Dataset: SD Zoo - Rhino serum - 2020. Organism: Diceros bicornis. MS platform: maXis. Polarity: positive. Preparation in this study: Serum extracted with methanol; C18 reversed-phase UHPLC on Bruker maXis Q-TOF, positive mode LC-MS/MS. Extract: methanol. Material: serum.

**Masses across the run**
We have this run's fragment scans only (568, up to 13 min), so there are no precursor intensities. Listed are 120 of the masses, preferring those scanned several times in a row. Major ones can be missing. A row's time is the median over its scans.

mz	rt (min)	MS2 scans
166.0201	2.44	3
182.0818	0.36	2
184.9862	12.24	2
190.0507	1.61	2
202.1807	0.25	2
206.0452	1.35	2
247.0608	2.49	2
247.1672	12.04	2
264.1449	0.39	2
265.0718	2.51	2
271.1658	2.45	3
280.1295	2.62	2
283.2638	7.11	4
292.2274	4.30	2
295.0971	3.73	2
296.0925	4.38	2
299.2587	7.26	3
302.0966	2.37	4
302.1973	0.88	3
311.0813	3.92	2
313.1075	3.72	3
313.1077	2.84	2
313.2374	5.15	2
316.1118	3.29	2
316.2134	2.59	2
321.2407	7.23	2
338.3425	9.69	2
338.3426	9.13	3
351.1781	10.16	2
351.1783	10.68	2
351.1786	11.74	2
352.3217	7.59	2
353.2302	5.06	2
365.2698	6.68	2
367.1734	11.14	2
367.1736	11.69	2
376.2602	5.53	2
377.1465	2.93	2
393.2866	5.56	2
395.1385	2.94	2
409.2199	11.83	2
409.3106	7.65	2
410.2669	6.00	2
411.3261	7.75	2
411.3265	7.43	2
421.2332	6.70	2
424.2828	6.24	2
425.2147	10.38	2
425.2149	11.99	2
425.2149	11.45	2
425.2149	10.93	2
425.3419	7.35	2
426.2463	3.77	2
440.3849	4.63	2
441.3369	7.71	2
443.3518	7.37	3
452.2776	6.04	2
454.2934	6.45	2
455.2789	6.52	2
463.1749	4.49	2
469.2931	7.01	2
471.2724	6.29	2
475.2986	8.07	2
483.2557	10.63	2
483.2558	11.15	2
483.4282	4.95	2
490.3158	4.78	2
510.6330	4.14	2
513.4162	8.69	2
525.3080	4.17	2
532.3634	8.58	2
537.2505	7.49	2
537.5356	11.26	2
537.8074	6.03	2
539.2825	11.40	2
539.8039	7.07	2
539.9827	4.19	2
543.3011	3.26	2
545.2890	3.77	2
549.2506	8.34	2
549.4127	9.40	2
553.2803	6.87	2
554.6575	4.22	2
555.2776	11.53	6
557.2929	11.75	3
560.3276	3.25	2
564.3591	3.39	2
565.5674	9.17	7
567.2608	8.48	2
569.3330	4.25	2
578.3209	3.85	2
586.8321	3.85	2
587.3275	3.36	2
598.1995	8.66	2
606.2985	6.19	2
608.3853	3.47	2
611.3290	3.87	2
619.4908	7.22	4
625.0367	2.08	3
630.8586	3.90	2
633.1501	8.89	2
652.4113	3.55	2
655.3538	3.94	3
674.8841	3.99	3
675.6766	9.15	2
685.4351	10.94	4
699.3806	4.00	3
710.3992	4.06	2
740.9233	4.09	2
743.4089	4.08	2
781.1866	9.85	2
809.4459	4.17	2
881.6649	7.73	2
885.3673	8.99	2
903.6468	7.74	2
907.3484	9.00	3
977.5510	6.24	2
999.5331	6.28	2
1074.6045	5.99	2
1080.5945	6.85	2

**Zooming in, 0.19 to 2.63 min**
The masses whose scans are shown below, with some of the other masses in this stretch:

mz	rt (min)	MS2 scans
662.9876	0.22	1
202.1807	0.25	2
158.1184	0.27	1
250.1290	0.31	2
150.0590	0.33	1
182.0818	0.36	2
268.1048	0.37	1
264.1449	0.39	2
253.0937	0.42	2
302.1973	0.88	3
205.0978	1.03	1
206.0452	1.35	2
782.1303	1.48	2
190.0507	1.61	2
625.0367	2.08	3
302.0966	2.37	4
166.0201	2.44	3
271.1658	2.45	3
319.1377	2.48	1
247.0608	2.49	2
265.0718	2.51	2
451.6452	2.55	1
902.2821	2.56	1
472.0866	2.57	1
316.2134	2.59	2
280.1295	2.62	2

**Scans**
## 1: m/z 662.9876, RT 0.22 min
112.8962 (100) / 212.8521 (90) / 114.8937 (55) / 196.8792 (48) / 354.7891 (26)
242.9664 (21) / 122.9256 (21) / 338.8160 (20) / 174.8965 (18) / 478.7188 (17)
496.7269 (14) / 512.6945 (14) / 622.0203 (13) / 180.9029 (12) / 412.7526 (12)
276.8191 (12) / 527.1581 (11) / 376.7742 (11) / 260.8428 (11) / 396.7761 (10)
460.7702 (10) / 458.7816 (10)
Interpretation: Likely inorganic or metal-containing ion.

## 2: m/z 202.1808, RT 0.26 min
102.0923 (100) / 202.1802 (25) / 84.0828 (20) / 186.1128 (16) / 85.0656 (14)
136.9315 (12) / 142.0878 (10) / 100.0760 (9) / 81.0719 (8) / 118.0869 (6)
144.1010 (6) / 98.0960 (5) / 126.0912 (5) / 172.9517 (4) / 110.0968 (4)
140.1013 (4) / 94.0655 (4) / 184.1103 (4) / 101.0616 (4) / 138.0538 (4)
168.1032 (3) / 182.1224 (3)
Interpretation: Ion C11H24NO2+, likely [M+H]+ of C11H23NO2; structure open.
Possible structures for C11H23NO2 [M+H]+ (probability): 4-Hydroxy-1-(2-hydroxyethyl)-2,2,6,6-tetramethylpiperidine, CC1(C)CC(O)CC(C)(C)N1CCO: 0.44; 1-(1-hydroxyethyl)-2,2,6,6-tetramethylpiperidin-4-ol, CC(O)N1C(C)(C)CC(O)CC1(C)C: 0.03; something else: 0.53
Annotated peaks: m/z 85.0656 C5H9O+ (C6H15NO lost); m/z 94.0655 C6H8N+; m/z 98.0960 C6H12N+ (C5H12O2 lost); m/z 100.0760 C5H10NO+ (C6H14O lost); m/z 102.0923 C5H12NO+ (C6H12O lost); m/z 110.0968 C7H12N+; m/z 118.0869 C5H12NO2+ (C6H12 lost); m/z 202.1802 C11H24NO2+ (precursor)

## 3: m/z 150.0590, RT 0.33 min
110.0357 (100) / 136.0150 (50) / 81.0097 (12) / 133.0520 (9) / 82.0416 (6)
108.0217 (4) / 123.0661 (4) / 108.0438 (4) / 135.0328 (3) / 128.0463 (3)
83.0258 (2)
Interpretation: Best ion formula, uncertain: C5H12NO2S+. Some main peaks are unassigned, so the spectrum may be mixed.

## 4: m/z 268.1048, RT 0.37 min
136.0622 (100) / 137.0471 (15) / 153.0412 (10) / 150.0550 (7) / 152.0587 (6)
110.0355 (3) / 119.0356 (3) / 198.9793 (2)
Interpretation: Likely Adenosine, Nc1ncnc2c1ncn2C1OC(CO)C(O)C1O (C10H13N5O4, [M+H]+).
Possible structures for C10H13N5O4 [M+H]+ (probability): Adenosine, Nc1ncnc2c1ncn2C1OC(CO)C(O)C1O: 0.89; something else: 0.11
Annotated peaks: m/z 136.0622 C5H6N5+ protonated adenine; m/z 137.0471 C5H5N4O+ (C5H9NO3 lost); m/z 150.0550 C8H8NO2+ (C2H6N4O2 lost); m/z 153.0412 C5H5N4O2+ (C5H9NO2 lost)

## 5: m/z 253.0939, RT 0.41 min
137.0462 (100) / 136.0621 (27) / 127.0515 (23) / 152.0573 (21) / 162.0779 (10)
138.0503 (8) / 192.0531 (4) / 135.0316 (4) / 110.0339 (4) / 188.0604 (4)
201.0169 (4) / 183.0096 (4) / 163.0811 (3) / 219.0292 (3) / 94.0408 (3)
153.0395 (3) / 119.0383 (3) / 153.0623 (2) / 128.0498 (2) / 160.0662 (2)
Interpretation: Tentative formulas, best first: C10H13N4O4+ 0.20. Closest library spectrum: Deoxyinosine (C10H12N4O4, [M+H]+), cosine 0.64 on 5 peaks; too weak to name it.

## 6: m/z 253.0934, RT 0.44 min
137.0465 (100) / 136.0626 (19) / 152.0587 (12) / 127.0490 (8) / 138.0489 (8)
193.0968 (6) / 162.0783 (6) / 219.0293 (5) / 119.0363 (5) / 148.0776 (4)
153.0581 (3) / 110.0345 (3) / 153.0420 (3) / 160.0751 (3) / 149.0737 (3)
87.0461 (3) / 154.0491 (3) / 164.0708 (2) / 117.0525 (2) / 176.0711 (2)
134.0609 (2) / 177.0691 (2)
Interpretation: Tentative formulas, best first: C10H13N4O4+ 0.35.

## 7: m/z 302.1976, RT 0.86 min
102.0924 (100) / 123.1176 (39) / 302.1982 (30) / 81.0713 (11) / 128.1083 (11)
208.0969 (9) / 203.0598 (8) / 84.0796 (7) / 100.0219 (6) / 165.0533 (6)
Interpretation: [M+H]+ of C15H27NO5; best candidate, uncertain: CC1(C)CC(OC(=O)CCC(=O)O)CC(C)(C)N1CCO.
Possible structures for C15H27NO5 [M+H]+ (probability): CC1(C)CC(OC(=O)CCC(=O)O)CC(C)(C)N1CCO: 0.64; CC1(C)CC(O)CC(C)(C)N1CCOC(=O)CCC(=O)O: 0.05; CCON1C(C)(C)CC(OC(=O)CCC(=O)O)CC1(C)C: 0.04; CC(O)N1C(C)(C)CC(OC(=O)CCC(=O)O)CC1(C)C: 0.03; something else: 0.24
Annotated peaks: m/z 81.0713 C6H9+; m/z 102.0924 C5H12NO+; m/z 123.1176 C9H15+ (C6H13NO5 lost); m/z 128.1083 C7H14NO+ (C8H14O4 lost); m/z 302.1982 C15H28NO5+ (precursor)

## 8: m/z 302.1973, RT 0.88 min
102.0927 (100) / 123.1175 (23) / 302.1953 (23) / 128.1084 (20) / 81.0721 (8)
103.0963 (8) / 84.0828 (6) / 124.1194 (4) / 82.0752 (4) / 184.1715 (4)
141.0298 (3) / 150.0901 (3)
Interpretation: [M+H]+ of C15H27NO5; best candidate, uncertain: CC1(C)CC(OC(=O)CCC(=O)O)CC(C)(C)N1CCO.
Possible structures for C15H27NO5 [M+H]+ (probability): CC1(C)CC(OC(=O)CCC(=O)O)CC(C)(C)N1CCO: 0.65; CC1(C)CC(O)CC(C)(C)N1CCOC(=O)CCC(=O)O: 0.05; CCON1C(C)(C)CC(OC(=O)CCC(=O)O)CC1(C)C: 0.04; CC(O)N1C(C)(C)CC(OC(=O)CCC(=O)O)CC1(C)C: 0.03; something else: 0.23
Annotated peaks: m/z 102.0927 C5H12NO+; m/z 123.1175 C9H15+ (C6H13NO5 lost); m/z 128.1084 C7H14NO+ (C8H14O4 lost); m/z 184.1715 C11H22NO+ (C4H6O4 lost); m/z 302.1953 C15H28NO5+ (precursor)

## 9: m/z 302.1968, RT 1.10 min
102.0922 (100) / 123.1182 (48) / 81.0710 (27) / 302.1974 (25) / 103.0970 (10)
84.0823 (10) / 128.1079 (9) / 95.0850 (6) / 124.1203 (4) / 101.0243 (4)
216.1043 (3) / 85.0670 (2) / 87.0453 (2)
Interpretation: [M+H]+ of C15H27NO5; best candidate, uncertain: CC1(C)CC(OC(=O)CCC(=O)O)CC(C)(C)N1CCO.
Possible structures for C15H27NO5 [M+H]+ (probability): CC1(C)CC(OC(=O)CCC(=O)O)CC(C)(C)N1CCO: 0.65; CC1(C)CC(O)CC(C)(C)N1CCOC(=O)CCC(=O)O: 0.05; CCON1C(C)(C)CC(OC(=O)CCC(=O)O)CC1(C)C: 0.04; CC(O)N1C(C)(C)CC(OC(=O)CCC(=O)O)CC1(C)C: 0.03; something else: 0.23
Annotated peaks: m/z 81.0710 C6H9+; m/z 102.0922 C5H12NO+; m/z 123.1182 C9H15+ (C6H13NO5 lost); m/z 128.1079 C7H14NO+ (C8H14O4 lost); m/z 302.1974 C15H28NO5+ (precursor)

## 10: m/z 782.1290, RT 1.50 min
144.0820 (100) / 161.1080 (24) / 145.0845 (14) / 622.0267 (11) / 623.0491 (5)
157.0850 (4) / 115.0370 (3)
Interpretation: By mass alone: 161.1080 C10H13N2+, 144.0820 C10H10N+.

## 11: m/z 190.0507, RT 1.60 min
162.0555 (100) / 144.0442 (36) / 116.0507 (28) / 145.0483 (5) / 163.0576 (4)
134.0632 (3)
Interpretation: [M+H]+ of C10H7NO3; a weak lead is Kynurenic acid, O=C(O)c1cc(=O)c2ccccc2[nH]1 or something close to it. Likely class: Quinolines and derivatives.
Possible structures for C10H7NO3 [M+H]+ (probability): Kynurenic acid, O=C(O)c1cc(=O)c2ccccc2[nH]1: 0.40; 8-hydroxy-2-quinolinecarboxylic acid, O=C(O)c1ccc2cccc(O)c2n1: 0.05; something else: 0.55
Annotated peaks: m/z 116.0507 C8H6N+ (C2H2O3 lost); m/z 144.0442 C9H6NO+ (CH2O2 lost); m/z 162.0555 C9H8NO2+ (CO lost)

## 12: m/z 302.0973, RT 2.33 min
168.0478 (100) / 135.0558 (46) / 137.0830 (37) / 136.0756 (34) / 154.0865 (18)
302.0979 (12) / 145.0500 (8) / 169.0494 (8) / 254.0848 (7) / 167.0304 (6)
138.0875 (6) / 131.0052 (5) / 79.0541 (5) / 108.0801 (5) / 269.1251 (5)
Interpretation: [M+H]+ of C15H15N3O2S; best candidate, uncertain: Cc1c[nH]c(CSc2nc3ccc(O)cc3[nH]2)c(C)c1=O.
Possible structures for C15H15N3O2S [M+H]+ (probability): Cc1c[nH]c(CSc2nc3ccc(O)cc3[nH]2)c(C)c1=O: 0.56; COc1ccnc(CSc2nc3c(O)cccc3[nH]2)c1C (in silico): 0.04; something else: 0.40
Annotated peaks: m/z 79.0541 C6H7+; m/z 135.0558 C7H7N2O+ (C8H9NOS lost); m/z 136.0756 C8H10NO+ (C7H6N2OS lost); m/z 154.0865 C8H12NO2+ (C7H4N2S lost); m/z 168.0478 C8H10NOS+ (C7H6N2O lost); m/z 302.0979 C15H16N3O2S+ (precursor)

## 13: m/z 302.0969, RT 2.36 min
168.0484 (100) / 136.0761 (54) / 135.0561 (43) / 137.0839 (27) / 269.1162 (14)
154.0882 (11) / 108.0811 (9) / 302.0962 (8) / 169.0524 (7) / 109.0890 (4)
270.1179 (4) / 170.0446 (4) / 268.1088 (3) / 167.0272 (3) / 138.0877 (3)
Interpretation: [M+H]+ of C15H15N3O2S; best candidate, uncertain: Cc1c[nH]c(CSc2nc3ccc(O)cc3[nH]2)c(C)c1=O.
Possible structures for C15H15N3O2S [M+H]+ (probability): Cc1c[nH]c(CSc2nc3ccc(O)cc3[nH]2)c(C)c1=O: 0.57; COc1ccnc(CSc2nc3c(O)cccc3[nH]2)c1C (in silico): 0.04; something else: 0.39
Annotated peaks: m/z 108.0811 C7H10N+ (C8H6N2O2S lost); m/z 135.0561 C7H7N2O+ (C8H9NOS lost); m/z 136.0761 C8H10NO+ (C7H6N2OS lost); m/z 137.0839 C8H11NO+•; m/z 168.0484 C8H10NOS+ (C7H6N2O lost); m/z 269.1162 C15H15N3O2+•; m/z 302.0962 C15H16N3O2S+ (precursor)

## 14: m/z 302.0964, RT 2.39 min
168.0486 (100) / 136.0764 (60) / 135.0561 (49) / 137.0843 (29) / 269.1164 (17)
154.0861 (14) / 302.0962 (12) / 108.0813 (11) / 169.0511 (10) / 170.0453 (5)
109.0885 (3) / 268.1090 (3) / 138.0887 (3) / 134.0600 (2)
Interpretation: [M+H]+ of C15H15N3O2S; best candidate, uncertain: Cc1c[nH]c(CSc2nc3ccc(O)cc3[nH]2)c(C)c1=O.
Possible structures for C15H15N3O2S [M+H]+ (probability): Cc1c[nH]c(CSc2nc3ccc(O)cc3[nH]2)c(C)c1=O: 0.57; COc1ccnc(CSc2nc3c(O)cccc3[nH]2)c1C (in silico): 0.04; something else: 0.39
Annotated peaks: m/z 108.0813 C7H10N+ (C8H6N2O2S lost); m/z 135.0561 C7H7N2O+ (C8H9NOS lost); m/z 136.0764 C8H10NO+ (C7H6N2OS lost); m/z 137.0843 C8H11NO+•; m/z 154.0861 C8H12NO2+ (C7H4N2S lost); m/z 168.0486 C8H10NOS+ (C7H6N2O lost); m/z 269.1164 C15H15N3O2+•; m/z 302.0962 C15H16N3O2S+ (precursor)

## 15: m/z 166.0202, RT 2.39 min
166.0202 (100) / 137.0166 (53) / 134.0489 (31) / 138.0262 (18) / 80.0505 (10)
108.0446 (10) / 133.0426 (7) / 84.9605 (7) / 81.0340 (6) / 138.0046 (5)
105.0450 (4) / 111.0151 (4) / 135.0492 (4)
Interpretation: Losses from the precursor: CO to 138.0262. By mass alone: 105.0450 C6H5N2+.

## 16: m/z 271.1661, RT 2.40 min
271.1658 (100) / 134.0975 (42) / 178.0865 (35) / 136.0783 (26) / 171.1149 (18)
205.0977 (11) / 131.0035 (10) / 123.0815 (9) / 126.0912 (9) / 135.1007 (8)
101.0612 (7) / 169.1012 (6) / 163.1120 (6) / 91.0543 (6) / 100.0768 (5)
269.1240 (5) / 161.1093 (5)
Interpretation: Ion C13H23N2O4+, likely [M+H]+ of C13H22N2O4; structure open. This scan alone may not settle the call.
Annotated peaks: m/z 91.0543 C7H7+ (C6H16N2O4 lost); m/z 100.0768 C5H10NO+ (C8H13NO3 lost); m/z 101.0612 C5H9O2+ (C8H14N2O2 lost); m/z 123.0815 C8H11O+ (C5H12N2O3 lost); m/z 126.0912 C7H12NO+ (C6H11NO3 lost); m/z 134.0975 C9H12N+ (C4H11NO4 lost); m/z 163.1120 C11H15O+ (C2H8N2O3 lost); m/z 178.0865 C10H12NO2+; m/z 205.0977 C11H13N2O2+; m/z 271.1658 C13H23N2O4+ (precursor)

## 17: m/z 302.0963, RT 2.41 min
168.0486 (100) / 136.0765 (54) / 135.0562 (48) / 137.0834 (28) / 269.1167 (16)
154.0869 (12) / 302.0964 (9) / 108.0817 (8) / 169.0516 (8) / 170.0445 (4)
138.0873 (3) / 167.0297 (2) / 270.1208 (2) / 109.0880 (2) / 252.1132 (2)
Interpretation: [M+H]+ of C15H15N3O2S; best candidate, uncertain: Cc1c[nH]c(CSc2nc3ccc(O)cc3[nH]2)c(C)c1=O.
Possible structures for C15H15N3O2S [M+H]+ (probability): Cc1c[nH]c(CSc2nc3ccc(O)cc3[nH]2)c(C)c1=O: 0.57; COc1ccnc(CSc2nc3c(O)cccc3[nH]2)c1C (in silico): 0.04; something else: 0.39
Annotated peaks: m/z 108.0817 C7H10N+ (C8H6N2O2S lost); m/z 135.0562 C7H7N2O+ (C8H9NOS lost); m/z 136.0765 C8H10NO+ (C7H6N2OS lost); m/z 137.0834 C8H11NO+•; m/z 154.0869 C8H12NO2+ (C7H4N2S lost); m/z 168.0486 C8H10NOS+ (C7H6N2O lost); m/z 269.1167 C15H15N3O2+•; m/z 302.0964 C15H16N3O2S+ (precursor)

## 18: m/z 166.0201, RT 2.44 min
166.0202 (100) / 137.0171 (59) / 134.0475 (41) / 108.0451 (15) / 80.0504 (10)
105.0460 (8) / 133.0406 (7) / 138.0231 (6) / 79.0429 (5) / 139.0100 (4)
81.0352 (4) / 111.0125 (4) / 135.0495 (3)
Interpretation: Unknown.

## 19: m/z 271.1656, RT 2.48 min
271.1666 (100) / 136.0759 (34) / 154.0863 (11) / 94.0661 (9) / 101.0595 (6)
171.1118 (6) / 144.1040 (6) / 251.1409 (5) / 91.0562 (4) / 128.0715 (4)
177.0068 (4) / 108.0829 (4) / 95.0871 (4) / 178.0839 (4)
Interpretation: Best ion formula, uncertain: C13H23N2O4+. This scan alone may not settle the call.
Annotated peaks: m/z 94.0661 C6H8N+ (C7H15NO4 lost); m/z 101.0595 C5H9O2+ (C8H14N2O2 lost); m/z 128.0715 C6H10NO2+ (C7H13NO2 lost); m/z 136.0759 C8H10NO+ (C5H13NO3 lost); m/z 154.0863 C8H12NO2+ (C5H11NO2 lost); m/z 271.1666 C13H23N2O4+ (precursor)

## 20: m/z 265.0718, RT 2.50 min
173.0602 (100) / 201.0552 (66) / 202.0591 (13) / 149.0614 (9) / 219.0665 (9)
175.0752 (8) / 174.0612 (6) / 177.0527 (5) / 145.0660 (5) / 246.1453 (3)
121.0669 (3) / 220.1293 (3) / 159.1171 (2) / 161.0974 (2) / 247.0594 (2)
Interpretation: Ion C13H13O6+, likely [M+H]+ of C13H12O6; structure open.
Annotated peaks: m/z 145.0660 C10H9O+ (C3H4O5 lost); m/z 149.0614 C9H9O2+ (C4H4O4 lost); m/z 173.0602 C11H9O2+ (C2H4O4 lost); m/z 201.0552 C12H9O3+ (CH2O2 + H2O lost); m/z 219.0665 C12H11O4+ (CH2O2 lost)

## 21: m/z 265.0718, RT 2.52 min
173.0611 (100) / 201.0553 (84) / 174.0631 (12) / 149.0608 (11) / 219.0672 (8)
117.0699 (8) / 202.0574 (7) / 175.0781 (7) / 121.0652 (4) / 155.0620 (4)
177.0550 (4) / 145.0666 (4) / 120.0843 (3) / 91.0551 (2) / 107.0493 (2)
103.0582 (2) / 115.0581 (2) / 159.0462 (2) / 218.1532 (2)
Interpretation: Ion C13H13O6+, likely [M+H]+ of C13H12O6; structure open.
Annotated peaks: m/z 117.0699 C9H9+ (C4H4O6 lost); m/z 149.0608 C9H9O2+ (C4H4O4 lost); m/z 173.0611 C11H9O2+ (C2H4O4 lost); m/z 201.0553 C12H9O3+ (CH2O2 + H2O lost); m/z 219.0672 C12H11O4+ (CH2O2 lost)

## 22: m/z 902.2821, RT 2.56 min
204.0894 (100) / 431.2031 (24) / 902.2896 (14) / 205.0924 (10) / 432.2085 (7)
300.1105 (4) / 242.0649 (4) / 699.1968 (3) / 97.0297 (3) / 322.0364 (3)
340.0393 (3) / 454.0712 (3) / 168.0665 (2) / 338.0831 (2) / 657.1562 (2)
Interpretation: Ion C35H49N7O19P+, likely [M+H]+ of C35H48N7O19P; structure open.
Possible structures for C35H48N7O19P [M+H]+ (probability): Cc1nc2nc(N)[nH]c(=O)c2nc1C(C)Nc1ccc(CC(O)C(O)C(O)COC2OC(COP(=O)(O)OC(CCC(=O)O)C(=O)NC(CCC(=O)O)C(=O)O)C(O)C2O)cc1: 0.46; something else: 0.54
Annotated peaks: m/z 204.0894 C9H10N5O+; m/z 902.2896 C35H49N7O19P+ (precursor)

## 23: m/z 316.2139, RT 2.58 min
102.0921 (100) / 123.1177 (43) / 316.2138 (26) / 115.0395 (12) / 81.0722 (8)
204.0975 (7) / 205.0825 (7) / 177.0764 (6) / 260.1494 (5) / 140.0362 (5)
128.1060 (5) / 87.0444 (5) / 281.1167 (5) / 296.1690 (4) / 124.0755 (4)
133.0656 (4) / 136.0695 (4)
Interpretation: Ion C16H30NO5+, likely [M+H]+ of C16H29NO5; structure open.
Possible structures for C16H29NO5 [M+H]+ (probability): COC(=O)CCC(=O)OCCN1C(C)(C)CC(O)CC1(C)C: 0.11; CC1(C)CC(OC(=O)CCCC(=O)O)CC(C)(C)N1CCO (in silico): 0.03; COC(=O)CCC(=O)OC1CC(C)(C)N(CCO)C(C)(C)C1 (in silico): 0.03; something else: 0.83
Annotated peaks: m/z 87.0444 C4H7O2+; m/z 102.0921 C5H12NO+; m/z 115.0395 C5H7O3+; m/z 123.1177 C9H15+ (C7H15NO5 lost); m/z 124.0755 C7H10NO+ (C9H20O4 lost); m/z 133.0656 C9H9O+; m/z 177.0764 C7H13O5+ (C9H17N lost); m/z 260.1494 C12H22NO5+ (C4H8 lost); m/z 316.2138 C16H30NO5+ (precursor)

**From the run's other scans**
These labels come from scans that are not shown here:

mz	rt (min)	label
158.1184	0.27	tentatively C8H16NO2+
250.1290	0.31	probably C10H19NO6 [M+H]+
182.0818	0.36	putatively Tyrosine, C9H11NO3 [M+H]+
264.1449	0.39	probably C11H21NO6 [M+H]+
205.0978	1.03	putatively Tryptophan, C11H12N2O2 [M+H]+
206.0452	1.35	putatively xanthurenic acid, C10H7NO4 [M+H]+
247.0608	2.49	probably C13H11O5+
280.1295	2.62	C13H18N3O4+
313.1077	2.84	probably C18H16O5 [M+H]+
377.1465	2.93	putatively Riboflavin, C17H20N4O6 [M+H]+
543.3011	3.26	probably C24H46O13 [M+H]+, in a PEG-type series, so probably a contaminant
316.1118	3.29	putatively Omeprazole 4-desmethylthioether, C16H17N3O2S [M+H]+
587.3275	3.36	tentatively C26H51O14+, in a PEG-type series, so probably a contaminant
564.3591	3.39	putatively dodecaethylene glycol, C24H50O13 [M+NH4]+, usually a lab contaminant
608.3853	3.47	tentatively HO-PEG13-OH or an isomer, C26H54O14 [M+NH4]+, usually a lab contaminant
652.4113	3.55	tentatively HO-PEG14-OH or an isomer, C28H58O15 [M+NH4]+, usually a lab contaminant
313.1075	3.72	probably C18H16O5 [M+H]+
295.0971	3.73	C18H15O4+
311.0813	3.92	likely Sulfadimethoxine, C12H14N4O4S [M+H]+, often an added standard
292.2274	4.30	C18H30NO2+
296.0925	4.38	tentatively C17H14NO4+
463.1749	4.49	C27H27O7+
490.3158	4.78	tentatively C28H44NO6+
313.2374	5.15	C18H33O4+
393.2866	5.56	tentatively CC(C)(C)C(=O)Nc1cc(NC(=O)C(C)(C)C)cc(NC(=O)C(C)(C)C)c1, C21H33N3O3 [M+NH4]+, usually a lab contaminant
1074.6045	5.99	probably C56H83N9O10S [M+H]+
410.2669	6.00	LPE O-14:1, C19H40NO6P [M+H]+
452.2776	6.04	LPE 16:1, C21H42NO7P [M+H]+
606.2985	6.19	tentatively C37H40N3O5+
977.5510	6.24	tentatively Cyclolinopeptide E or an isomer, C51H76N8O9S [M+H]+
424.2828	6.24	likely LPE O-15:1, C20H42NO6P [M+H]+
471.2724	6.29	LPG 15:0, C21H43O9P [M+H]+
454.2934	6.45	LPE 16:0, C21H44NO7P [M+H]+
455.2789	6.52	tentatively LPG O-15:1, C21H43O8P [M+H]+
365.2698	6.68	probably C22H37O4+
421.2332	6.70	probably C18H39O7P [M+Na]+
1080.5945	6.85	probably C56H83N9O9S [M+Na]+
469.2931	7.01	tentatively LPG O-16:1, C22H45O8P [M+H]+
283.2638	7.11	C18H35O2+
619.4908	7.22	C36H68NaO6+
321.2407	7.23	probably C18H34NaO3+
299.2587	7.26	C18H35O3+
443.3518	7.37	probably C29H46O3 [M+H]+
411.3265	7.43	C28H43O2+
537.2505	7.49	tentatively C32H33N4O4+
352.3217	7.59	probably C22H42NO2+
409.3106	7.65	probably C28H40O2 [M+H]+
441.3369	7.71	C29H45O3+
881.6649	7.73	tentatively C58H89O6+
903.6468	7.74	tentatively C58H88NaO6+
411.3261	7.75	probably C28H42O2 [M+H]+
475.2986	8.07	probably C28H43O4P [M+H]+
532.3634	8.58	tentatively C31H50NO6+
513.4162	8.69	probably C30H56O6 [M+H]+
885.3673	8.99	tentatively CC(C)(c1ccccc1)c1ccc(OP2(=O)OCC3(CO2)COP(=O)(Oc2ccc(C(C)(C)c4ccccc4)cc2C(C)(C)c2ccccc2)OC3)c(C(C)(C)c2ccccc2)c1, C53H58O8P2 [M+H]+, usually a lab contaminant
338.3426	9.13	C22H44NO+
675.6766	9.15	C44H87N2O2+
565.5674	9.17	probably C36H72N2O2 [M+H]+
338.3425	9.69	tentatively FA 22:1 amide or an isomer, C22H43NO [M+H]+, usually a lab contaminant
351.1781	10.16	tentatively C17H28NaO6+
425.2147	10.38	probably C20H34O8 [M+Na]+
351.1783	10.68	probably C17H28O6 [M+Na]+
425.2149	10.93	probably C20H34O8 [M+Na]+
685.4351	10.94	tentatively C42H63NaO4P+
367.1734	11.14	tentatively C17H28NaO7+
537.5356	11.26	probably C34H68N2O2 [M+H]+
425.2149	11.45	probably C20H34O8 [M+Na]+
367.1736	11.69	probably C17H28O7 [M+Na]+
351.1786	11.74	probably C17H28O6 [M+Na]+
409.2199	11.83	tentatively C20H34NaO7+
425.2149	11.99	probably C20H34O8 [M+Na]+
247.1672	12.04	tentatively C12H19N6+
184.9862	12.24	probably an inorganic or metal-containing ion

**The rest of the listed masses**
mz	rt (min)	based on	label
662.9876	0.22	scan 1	probably an inorganic or metal-containing ion
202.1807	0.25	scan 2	probably C11H23NO2 [M+H]+
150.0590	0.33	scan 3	tentatively C5H12NO2S+ (the spectrum may be mixed)
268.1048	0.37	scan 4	likely Adenosine, C10H13N5O4 [M+H]+
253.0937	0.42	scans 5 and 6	unlabelled
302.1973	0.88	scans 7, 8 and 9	tentatively CC1(C)CC(OC(=O)CCC(=O)O)CC(C)(C)N1CCO, C15H27NO5 [M+H]+, usually a lab contaminant
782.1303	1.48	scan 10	unlabelled
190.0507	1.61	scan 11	tentatively Kynurenic acid or an isomer, C10H7NO3 [M+H]+
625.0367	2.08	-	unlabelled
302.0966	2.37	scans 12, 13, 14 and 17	tentatively Cc1c[nH]c(CSc2nc3ccc(O)cc3[nH]2)c(C)c1=O, C15H15N3O2S [M+H]+
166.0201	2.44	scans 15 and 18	unlabelled
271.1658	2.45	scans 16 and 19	probably C13H22N2O4 [M+H]+
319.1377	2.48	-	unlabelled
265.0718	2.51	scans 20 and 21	probably C13H12O6 [M+H]+
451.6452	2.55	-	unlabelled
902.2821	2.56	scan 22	probably C35H48N7O19P [M+H]+
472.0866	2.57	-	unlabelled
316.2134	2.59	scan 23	probably C16H29NO5 [M+H]+
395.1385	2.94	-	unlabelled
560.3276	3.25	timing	probably [M+NH4]+ of the molecule that gives 543.3011 (C24H46O13), in a PEG-type series, so probably a contaminant
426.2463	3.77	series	probably a PEG-type polymer or detergent, one of a series 44.026 Da apart in neutral mass
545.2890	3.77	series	probably a PEG-type polymer or detergent, one of a series 44.026 Da apart in neutral mass
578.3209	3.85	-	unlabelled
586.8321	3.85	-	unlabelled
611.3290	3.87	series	probably a PEG-type polymer or detergent, one of a series 44.026 Da apart in neutral mass
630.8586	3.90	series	probably a PEG-type polymer or detergent, one of a series 44.026 Da apart in neutral mass
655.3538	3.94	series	probably a PEG-type polymer or detergent, one of a series 44.026 Da apart in neutral mass
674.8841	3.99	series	probably a PEG-type polymer or detergent, one of a series 44.026 Da apart in neutral mass
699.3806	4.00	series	probably a PEG-type polymer or detergent, one of a series 44.026 Da apart in neutral mass
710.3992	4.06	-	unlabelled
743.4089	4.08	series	probably a PEG-type polymer or detergent, one of a series 44.026 Da apart in neutral mass
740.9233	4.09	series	probably a PEG-type polymer or detergent, one of a series 44.026 Da apart in neutral mass
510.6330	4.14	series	probably a PEG-type polymer or detergent, one of a series 44.026 Da apart in neutral mass
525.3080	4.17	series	probably a PEG-type polymer or detergent, one of a series 44.026 Da apart in neutral mass
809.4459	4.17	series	probably a PEG-type polymer or detergent, one of a series 44.026 Da apart in neutral mass
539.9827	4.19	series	probably a PEG-type polymer or detergent, one of a series 44.026 Da apart in neutral mass
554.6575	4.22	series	probably a PEG-type polymer or detergent, one of a series 44.026 Da apart in neutral mass
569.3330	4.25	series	probably a PEG-type polymer or detergent, one of a series 44.026 Da apart in neutral mass
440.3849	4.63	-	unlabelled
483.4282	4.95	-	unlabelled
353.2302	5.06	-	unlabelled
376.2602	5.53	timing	probably [M+H]+ of the molecule that gives 393.2866 (C21H33N3O3), usually a lab contaminant
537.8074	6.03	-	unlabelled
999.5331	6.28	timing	probably [M+Na]+ of the molecule that gives 977.5510 (tentatively Cyclolinopeptide E or an isomer)
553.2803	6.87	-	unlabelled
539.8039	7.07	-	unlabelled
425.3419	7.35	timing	probably [M+H-H2O]+ of the molecule that gives 443.3518 (C29H46O3)
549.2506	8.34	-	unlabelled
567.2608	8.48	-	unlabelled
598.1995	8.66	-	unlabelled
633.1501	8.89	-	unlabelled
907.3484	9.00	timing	probably [M+Na]+ of the molecule that gives 885.3673 (C53H58O8P2), usually a lab contaminant
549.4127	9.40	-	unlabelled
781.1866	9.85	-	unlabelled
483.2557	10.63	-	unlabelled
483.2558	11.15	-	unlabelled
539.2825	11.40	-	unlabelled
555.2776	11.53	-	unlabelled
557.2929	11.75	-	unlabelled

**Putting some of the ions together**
- At 3.26 min, 2 masses probably come from one molecule, C24H46O13, in a PEG-type series, so probably a contaminant: 543.3011 [M+H]+ and 560.3276 [M+NH4]+.
- At 5.56 min, 2 masses probably come from one molecule, tentatively CC(C)(C)C(=O)Nc1cc(NC(=O)C(C)(C)C)cc(NC(=O)C(C)(C)C)c1 (C21H33N3O3), usually a lab contaminant: 393.2866 [M+NH4]+ and 376.2602 [M+H]+.
- At 6.24 min, 2 masses probably come from one molecule, tentatively Cyclolinopeptide E or an isomer (C51H76N8O9S): 977.5510 [M+H]+ and 999.5331 [M+Na]+.
- At 7.37 min, 2 masses probably come from one molecule, C29H46O3: 443.3518 [M+H]+ and 425.3419 [M+H-H2O]+.
- At 8.99 min, 2 masses probably come from one molecule, tentatively CC(C)(c1ccccc1)c1ccc(OP2(=O)OCC3(CO2)COP(=O)(Oc2ccc(C(C)(C)c4ccccc4)cc2C(C)(C)c2ccccc2)OC3)c(C(C)(C)c2ccccc2)c1 (C53H58O8P2), usually a lab contaminant: 885.3673 [M+H]+ and 907.3484 [M+Na]+.